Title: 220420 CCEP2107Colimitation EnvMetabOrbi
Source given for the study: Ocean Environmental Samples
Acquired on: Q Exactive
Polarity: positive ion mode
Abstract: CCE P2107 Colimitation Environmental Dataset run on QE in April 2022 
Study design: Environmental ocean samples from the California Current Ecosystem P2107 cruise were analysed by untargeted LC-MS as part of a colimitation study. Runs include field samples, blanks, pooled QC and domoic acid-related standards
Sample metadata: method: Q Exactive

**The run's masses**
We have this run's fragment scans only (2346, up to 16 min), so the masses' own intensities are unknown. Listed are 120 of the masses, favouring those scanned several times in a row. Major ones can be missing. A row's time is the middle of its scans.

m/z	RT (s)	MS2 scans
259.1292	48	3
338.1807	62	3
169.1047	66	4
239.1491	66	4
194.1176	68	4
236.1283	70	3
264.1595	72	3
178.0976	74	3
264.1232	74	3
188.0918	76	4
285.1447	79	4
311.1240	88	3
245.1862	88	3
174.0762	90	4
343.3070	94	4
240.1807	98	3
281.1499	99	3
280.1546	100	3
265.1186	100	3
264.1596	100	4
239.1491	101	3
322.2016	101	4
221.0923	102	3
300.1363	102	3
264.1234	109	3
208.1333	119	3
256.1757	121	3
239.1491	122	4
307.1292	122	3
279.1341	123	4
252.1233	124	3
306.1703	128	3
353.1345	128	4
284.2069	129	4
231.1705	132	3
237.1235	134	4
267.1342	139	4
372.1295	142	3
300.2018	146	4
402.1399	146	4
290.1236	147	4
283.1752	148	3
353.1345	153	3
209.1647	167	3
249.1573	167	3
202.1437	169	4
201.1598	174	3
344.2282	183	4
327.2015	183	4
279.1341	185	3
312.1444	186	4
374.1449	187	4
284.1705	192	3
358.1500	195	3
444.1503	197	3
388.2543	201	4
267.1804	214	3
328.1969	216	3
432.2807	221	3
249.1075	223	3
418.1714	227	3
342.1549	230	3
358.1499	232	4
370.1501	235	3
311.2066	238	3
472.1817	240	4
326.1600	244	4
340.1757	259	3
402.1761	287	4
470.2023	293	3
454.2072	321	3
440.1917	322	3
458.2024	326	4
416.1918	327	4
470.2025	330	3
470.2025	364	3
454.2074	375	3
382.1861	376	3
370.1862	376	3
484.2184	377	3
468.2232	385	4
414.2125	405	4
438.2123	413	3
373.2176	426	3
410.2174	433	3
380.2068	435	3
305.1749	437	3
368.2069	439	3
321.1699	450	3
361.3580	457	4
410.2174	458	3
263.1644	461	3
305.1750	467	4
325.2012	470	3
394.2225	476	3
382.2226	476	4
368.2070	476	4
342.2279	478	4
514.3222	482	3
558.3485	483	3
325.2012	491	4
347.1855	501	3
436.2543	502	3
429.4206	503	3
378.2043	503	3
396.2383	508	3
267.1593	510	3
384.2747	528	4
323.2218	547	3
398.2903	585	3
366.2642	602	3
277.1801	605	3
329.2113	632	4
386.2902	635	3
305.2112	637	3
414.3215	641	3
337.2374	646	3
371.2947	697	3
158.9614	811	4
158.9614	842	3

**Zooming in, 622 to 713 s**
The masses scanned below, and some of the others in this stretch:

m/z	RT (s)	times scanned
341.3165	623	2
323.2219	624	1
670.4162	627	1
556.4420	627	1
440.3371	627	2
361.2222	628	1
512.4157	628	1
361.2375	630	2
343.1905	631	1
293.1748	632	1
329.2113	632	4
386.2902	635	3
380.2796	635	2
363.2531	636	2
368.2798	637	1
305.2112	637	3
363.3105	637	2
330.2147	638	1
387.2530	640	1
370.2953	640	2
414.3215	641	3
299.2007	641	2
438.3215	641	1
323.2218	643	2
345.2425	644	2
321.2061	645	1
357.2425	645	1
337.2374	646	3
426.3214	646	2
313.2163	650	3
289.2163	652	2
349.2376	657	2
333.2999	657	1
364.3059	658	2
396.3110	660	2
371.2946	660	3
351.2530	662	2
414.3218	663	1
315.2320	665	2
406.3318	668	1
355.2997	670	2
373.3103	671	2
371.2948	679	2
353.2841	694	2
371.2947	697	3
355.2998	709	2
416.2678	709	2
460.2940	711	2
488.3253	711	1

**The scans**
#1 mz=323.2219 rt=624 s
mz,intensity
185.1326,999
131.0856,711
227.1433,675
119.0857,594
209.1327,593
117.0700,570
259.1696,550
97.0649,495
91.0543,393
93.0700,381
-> C19H31O4+; most likely C19H30O4 as [M+H]+. No structure assigned.
Annotated peaks:
- 259.1696 C17H23O2+
- 227.1433 C16H19O+
- 209.1327 C16H17+
- 131.0856 C10H11+
- 119.0857 C9H11+
- 117.0700 C9H9+
- 97.0649 C6H9O+
- 93.0700 C7H9+
- 91.0543 C7H7+

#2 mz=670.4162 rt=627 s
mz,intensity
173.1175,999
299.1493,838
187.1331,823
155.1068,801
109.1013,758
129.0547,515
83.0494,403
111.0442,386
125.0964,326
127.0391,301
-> C35H60NO11+; most likely C35H56O11 as [M+NH4]+. No structure assigned.
Annotated peaks:
- 299.1493 C15H23O6+
- 187.1331 C10H19O3+
- 173.1175 C9H17O3+
- 155.1068 C9H15O2+
- 129.0547 C6H9O3+
- 127.0391 C6H7O3+
- 125.0964 C8H13O+
- 111.0442 C6H7O2+
- 109.1013 C8H13+
- 83.0494 C5H7O+

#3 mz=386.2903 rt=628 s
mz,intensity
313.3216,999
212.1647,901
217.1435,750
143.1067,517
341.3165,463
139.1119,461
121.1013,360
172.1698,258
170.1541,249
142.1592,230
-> Best ion formula, uncertain: C21H40NO5+.
Annotated peaks:
- 217.1435 C11H21O4+
- 212.1647 C12H22NO2+
- 172.1698 C10H22NO+
- 170.1541 C10H20NO+
- 143.1067 C8H15O2+
- 139.1119 C9H15O+
- 121.1013 C9H13+

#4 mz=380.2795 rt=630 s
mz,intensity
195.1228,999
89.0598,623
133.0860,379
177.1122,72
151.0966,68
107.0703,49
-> C22H38NO4+; most likely C22H34O4 as [M+NH4]+. No structure assigned.
Annotated peaks:
- 151.0966 C6H15O4+
- 107.0703 C4H11O3+

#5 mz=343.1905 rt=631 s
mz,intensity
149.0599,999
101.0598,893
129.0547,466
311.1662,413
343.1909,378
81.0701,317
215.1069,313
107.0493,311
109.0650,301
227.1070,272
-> C21H27O4+; most likely C21H26O4 as [M+H]+. No structure assigned.
Annotated peaks:
- 343.1909 precursor
- 227.1070 C15H15O2+
- 215.1069 C14H15O2+
- 149.0599 C9H9O2+
- 129.0547 C6H9O3+
- 109.0650 C7H9O+
- 107.0493 C7H7O+
- 101.0598 C5H9O2+
- 81.0701 C6H9+

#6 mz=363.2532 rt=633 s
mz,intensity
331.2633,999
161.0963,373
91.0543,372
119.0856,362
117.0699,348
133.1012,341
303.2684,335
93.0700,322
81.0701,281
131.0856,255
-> Elutes with scan 4, and the two masses fit one molecule, C22H34O4, as [M+NH4]+ there and [M+H]+ here. So this ion is probably C22H35O4+.
Annotated peaks:
- 161.0963 C11H13O+
- 133.1012 C10H13+
- 131.0856 C10H11+
- 119.0856 C9H11+
- 117.0699 C9H9+
- 93.0700 C7H9+
- 91.0543 C7H7+
- 81.0701 C6H9+

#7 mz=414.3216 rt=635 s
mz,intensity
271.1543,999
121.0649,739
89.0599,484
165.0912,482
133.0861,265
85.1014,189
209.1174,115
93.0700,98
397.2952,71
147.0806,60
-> C23H44NO5+; most likely C23H40O5 as [M+NH4]+. No structure assigned.
Annotated peaks:
- 397.2952 C23H41O5+
- 271.1543 C14H23O5+
- 209.1174 C12H17O3+
- 165.0912 C10H13O2+
- 147.0806 C10H11O+
- 121.0649 C8H9O+
- 93.0700 C7H9+
- 85.1014 C6H13+

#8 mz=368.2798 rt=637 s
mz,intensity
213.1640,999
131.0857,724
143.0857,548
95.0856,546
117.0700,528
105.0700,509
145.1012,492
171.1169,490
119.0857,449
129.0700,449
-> C21H38NO4+; most likely C21H34O4 as [M+NH4]+. No structure assigned.
Annotated peaks:
- 171.1169 C13H15+
- 145.1012 C11H13+
- 143.0857 C11H11+
- 131.0857 C10H11+
- 129.0700 C10H9+
- 119.0857 C9H11+
- 117.0700 C9H9+
- 105.0700 C8H9+
- 95.0856 C7H11+

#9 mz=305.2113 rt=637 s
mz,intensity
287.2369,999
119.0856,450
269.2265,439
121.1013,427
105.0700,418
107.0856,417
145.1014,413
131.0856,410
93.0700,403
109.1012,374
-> Composition C19H29O3+; not identified further.
Annotated peaks:
- 145.1014 C11H13+
- 131.0856 C10H11+
- 121.1013 C9H13+
- 119.0856 C9H11+
- 109.1012 C8H13+
- 107.0856 C8H11+
- 105.0700 C8H9+
- 93.0700 C7H9+

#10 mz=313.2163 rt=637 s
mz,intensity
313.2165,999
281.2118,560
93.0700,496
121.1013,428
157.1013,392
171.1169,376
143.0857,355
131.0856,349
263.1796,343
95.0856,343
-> Composition C21H29O2+; not identified further.
Annotated peaks:
- 313.2165 precursor
- 263.1796 C20H23+
- 171.1169 C13H15+
- 157.1013 C12H13+
- 143.0857 C11H11+
- 131.0856 C10H11+
- 121.1013 C9H13+
- 95.0856 C7H11+
- 93.0700 C7H9+

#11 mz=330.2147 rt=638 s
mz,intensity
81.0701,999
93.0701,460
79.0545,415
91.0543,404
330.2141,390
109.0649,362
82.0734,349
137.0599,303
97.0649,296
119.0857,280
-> Composition C21H29O3+; not identified further. The selected precursor is its M+1 isotope peak.

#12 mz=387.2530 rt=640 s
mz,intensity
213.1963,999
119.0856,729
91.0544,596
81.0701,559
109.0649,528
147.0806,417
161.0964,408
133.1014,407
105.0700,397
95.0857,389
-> Composition C24H35O4+; not identified further.
Annotated peaks:
- 161.0964 C11H13O+
- 147.0806 C10H11O+
- 133.1014 C10H13+
- 119.0856 C9H11+
- 109.0649 C7H9O+
- 105.0700 C8H9+
- 95.0857 C7H11+
- 91.0544 C7H7+
- 81.0701 C6H9+

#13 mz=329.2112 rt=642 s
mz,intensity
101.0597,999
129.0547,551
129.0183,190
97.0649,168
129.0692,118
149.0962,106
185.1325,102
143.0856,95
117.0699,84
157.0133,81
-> A weak lead: FA 20:7;O methyl ester, C21H28O3, [M+H]+.
Annotated peaks:
- 185.1325 C14H17+
- 149.0962 C10H13O+
- 143.0856 C11H11+
- 129.0692 C10H9+
- 129.0547 C6H9O3+
- 117.0699 C9H9+
- 101.0597 C5H9O2+
- 97.0649 C6H9O+

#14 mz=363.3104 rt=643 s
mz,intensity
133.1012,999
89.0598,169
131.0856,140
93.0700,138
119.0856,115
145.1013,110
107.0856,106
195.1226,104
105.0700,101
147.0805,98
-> Tentatively 3,6,9,12-Tetraoxatetracosan-1-ol, CCCCCCCCCCCCOCCOCCOCCOCCO or a related isomer (C20H42O5, [M+H]+).
Annotated peaks:
- 195.1226 C8H19O5+
- 145.1013 C11H13+
- 133.1012 C10H13+
- 131.0856 C10H11+
- 119.0856 C9H11+
- 107.0856 C8H11+
- 105.0700 C8H9+
- 93.0700 C7H9+

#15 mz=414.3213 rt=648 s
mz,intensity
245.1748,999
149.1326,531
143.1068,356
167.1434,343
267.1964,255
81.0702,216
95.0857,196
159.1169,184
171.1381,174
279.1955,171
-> Best ion formula, uncertain: C23H44NO5+.
Annotated peaks:
- 267.1964 C16H27O3+
- 245.1748 C13H25O4+
- 171.1381 C10H19O2+
- 167.1434 C11H19O+
- 159.1169 C12H15+
- 149.1326 C11H17+
- 143.1068 C8H15O2+
- 95.0857 C7H11+
- 81.0702 C6H9+

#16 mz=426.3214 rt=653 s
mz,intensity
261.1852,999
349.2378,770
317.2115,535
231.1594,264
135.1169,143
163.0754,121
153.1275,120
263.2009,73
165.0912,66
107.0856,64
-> Best ion formula, uncertain: C24H44NO5+.

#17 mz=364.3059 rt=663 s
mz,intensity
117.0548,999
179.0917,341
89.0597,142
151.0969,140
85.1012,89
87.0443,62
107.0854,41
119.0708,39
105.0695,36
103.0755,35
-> Tentatively methyl 2-[2-(2-dodecoxyethoxy)ethoxy]acetate, CCCCCCCCCCCCOCCOCCOCC(=O)OC or a related isomer (C19H38O5, [M+NH4]+).
Annotated peaks:
- 179.0917 C7H15O5+
- 151.0969 C6H15O4+
- 117.0548 C5H9O3+
- 107.0854 C8H11+
- 87.0443 C4H7O2+
- 85.1012 C6H13+

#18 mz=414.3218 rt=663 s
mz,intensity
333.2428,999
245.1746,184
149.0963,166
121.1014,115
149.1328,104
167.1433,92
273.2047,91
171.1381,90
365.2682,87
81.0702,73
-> C23H44NO5+; most likely C23H40O5 as [M+NH4]+. No structure assigned.
Annotated peaks:
- 365.2682 C22H37O4+
- 333.2428 C21H33O3+
- 245.1746 C13H25O4+
- 171.1381 C10H19O2+
- 167.1433 C11H19O+
- 149.1328 C11H17+
- 149.0963 C10H13O+
- 121.1014 C9H13+
- 81.0702 C6H9+

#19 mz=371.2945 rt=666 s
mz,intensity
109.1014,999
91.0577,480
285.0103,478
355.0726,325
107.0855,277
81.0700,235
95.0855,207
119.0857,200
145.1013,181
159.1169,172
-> C25H39O2+; most likely C25H38O2 as [M+H]+. No structure assigned.
Annotated peaks:
- 159.1169 C12H15+
- 145.1013 C11H13+
- 119.0857 C9H11+
- 109.1014 C8H13+
- 107.0855 C8H11+
- 95.0855 C7H11+
- 81.0700 C6H9+

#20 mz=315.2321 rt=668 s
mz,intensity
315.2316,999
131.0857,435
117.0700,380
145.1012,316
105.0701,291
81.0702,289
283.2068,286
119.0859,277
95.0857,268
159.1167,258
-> A weak lead: FA 20:5;O methyl ester, C21H32O3, [M+H-H2O]+.
Annotated peaks:
- 315.2316 precursor
- 283.2068 C20H27O+
- 159.1167 C12H15+
- 145.1012 C11H13+
- 131.0857 C10H11+
- 119.0859 C9H11+
- 117.0700 C9H9+
- 105.0701 C8H9+
- 95.0857 C7H11+
- 81.0702 C6H9+

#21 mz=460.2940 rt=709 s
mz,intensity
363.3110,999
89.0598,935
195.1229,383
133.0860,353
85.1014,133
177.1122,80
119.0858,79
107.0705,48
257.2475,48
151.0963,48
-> [M+NH4]+ of C20H42O8S; probably CCCCCCCCCCCCOCCOCCOCCOCCOS(=O)(=O)O or a near isomer.
Annotated peaks:
- 363.3110 C20H43O5+
- 257.2475 C16H33O2+
- 195.1229 C8H19O5+
- 177.1122 C8H17O4+
- 151.0963 C6H15O4+
- 133.0860 C6H13O3+
- 119.0858 C9H11+
- 107.0705 C4H11O3+
- 89.0598 C4H9O2+
- 85.1014 C6H13+

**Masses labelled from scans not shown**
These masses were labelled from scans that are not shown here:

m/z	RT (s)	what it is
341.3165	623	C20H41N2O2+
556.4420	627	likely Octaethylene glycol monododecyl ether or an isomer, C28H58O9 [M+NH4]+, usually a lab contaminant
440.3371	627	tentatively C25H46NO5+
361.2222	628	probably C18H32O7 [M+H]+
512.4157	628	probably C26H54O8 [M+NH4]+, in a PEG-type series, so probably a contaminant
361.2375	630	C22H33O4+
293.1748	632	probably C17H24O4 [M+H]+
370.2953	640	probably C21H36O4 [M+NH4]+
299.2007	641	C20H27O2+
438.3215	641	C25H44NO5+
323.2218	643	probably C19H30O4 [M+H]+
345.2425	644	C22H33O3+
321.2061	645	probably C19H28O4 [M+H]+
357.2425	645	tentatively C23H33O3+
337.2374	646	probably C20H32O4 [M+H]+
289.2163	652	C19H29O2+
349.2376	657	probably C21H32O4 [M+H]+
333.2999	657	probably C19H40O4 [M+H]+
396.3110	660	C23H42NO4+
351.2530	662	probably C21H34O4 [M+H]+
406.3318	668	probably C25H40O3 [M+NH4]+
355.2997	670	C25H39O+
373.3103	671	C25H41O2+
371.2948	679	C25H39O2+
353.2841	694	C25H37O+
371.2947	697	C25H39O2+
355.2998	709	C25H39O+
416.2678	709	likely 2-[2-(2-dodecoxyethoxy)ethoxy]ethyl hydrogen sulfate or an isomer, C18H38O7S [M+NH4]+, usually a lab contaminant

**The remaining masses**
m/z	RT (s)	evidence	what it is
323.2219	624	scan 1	probably C19H30O4 [M+H]+
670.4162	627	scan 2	probably C35H56O11 [M+NH4]+
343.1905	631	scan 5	probably C21H26O4 [M+H]+
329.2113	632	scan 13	tentatively FA 20:7;O methyl ester, C21H28O3 [M+H]+
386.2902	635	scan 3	tentatively C21H40NO5+
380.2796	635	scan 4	probably C22H34O4 [M+NH4]+
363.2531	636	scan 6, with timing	probably [M+H]+ of the molecule that gives 380.2796 (C22H34O4)
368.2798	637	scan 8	probably C21H34O4 [M+NH4]+
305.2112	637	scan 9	C19H29O3+
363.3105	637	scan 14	tentatively 3,6,9,12-Tetraoxatetracosan-1-ol or an isomer, C20H42O5 [M+H]+, usually a lab contaminant
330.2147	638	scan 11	perhaps an isotope peak of C21H29O3+
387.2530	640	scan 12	C24H35O4+
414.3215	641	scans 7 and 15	probably C23H40O5 [M+NH4]+
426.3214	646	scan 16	tentatively C24H44NO5+
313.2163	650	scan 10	C21H29O2+
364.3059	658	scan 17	tentatively methyl 2-[2-(2-dodecoxyethoxy)ethoxy]acetate or an isomer, C19H38O5 [M+NH4]+, usually a lab contaminant
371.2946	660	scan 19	probably C25H38O2 [M+H]+
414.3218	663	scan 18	probably C23H40O5 [M+NH4]+
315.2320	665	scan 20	tentatively FA 20:5;O methyl ester, C21H32O3 [M+H-H2O]+
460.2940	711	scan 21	likely CCCCCCCCCCCCOCCOCCOCCOCCOS(=O)(=O)O or an isomer, C20H42O8S [M+NH4]+, usually a lab contaminant
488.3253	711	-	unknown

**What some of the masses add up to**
- At 635 s, 2 masses probably come from one molecule, C22H34O4: 380.2796 [M+NH4]+ and 363.2531 [M+H]+.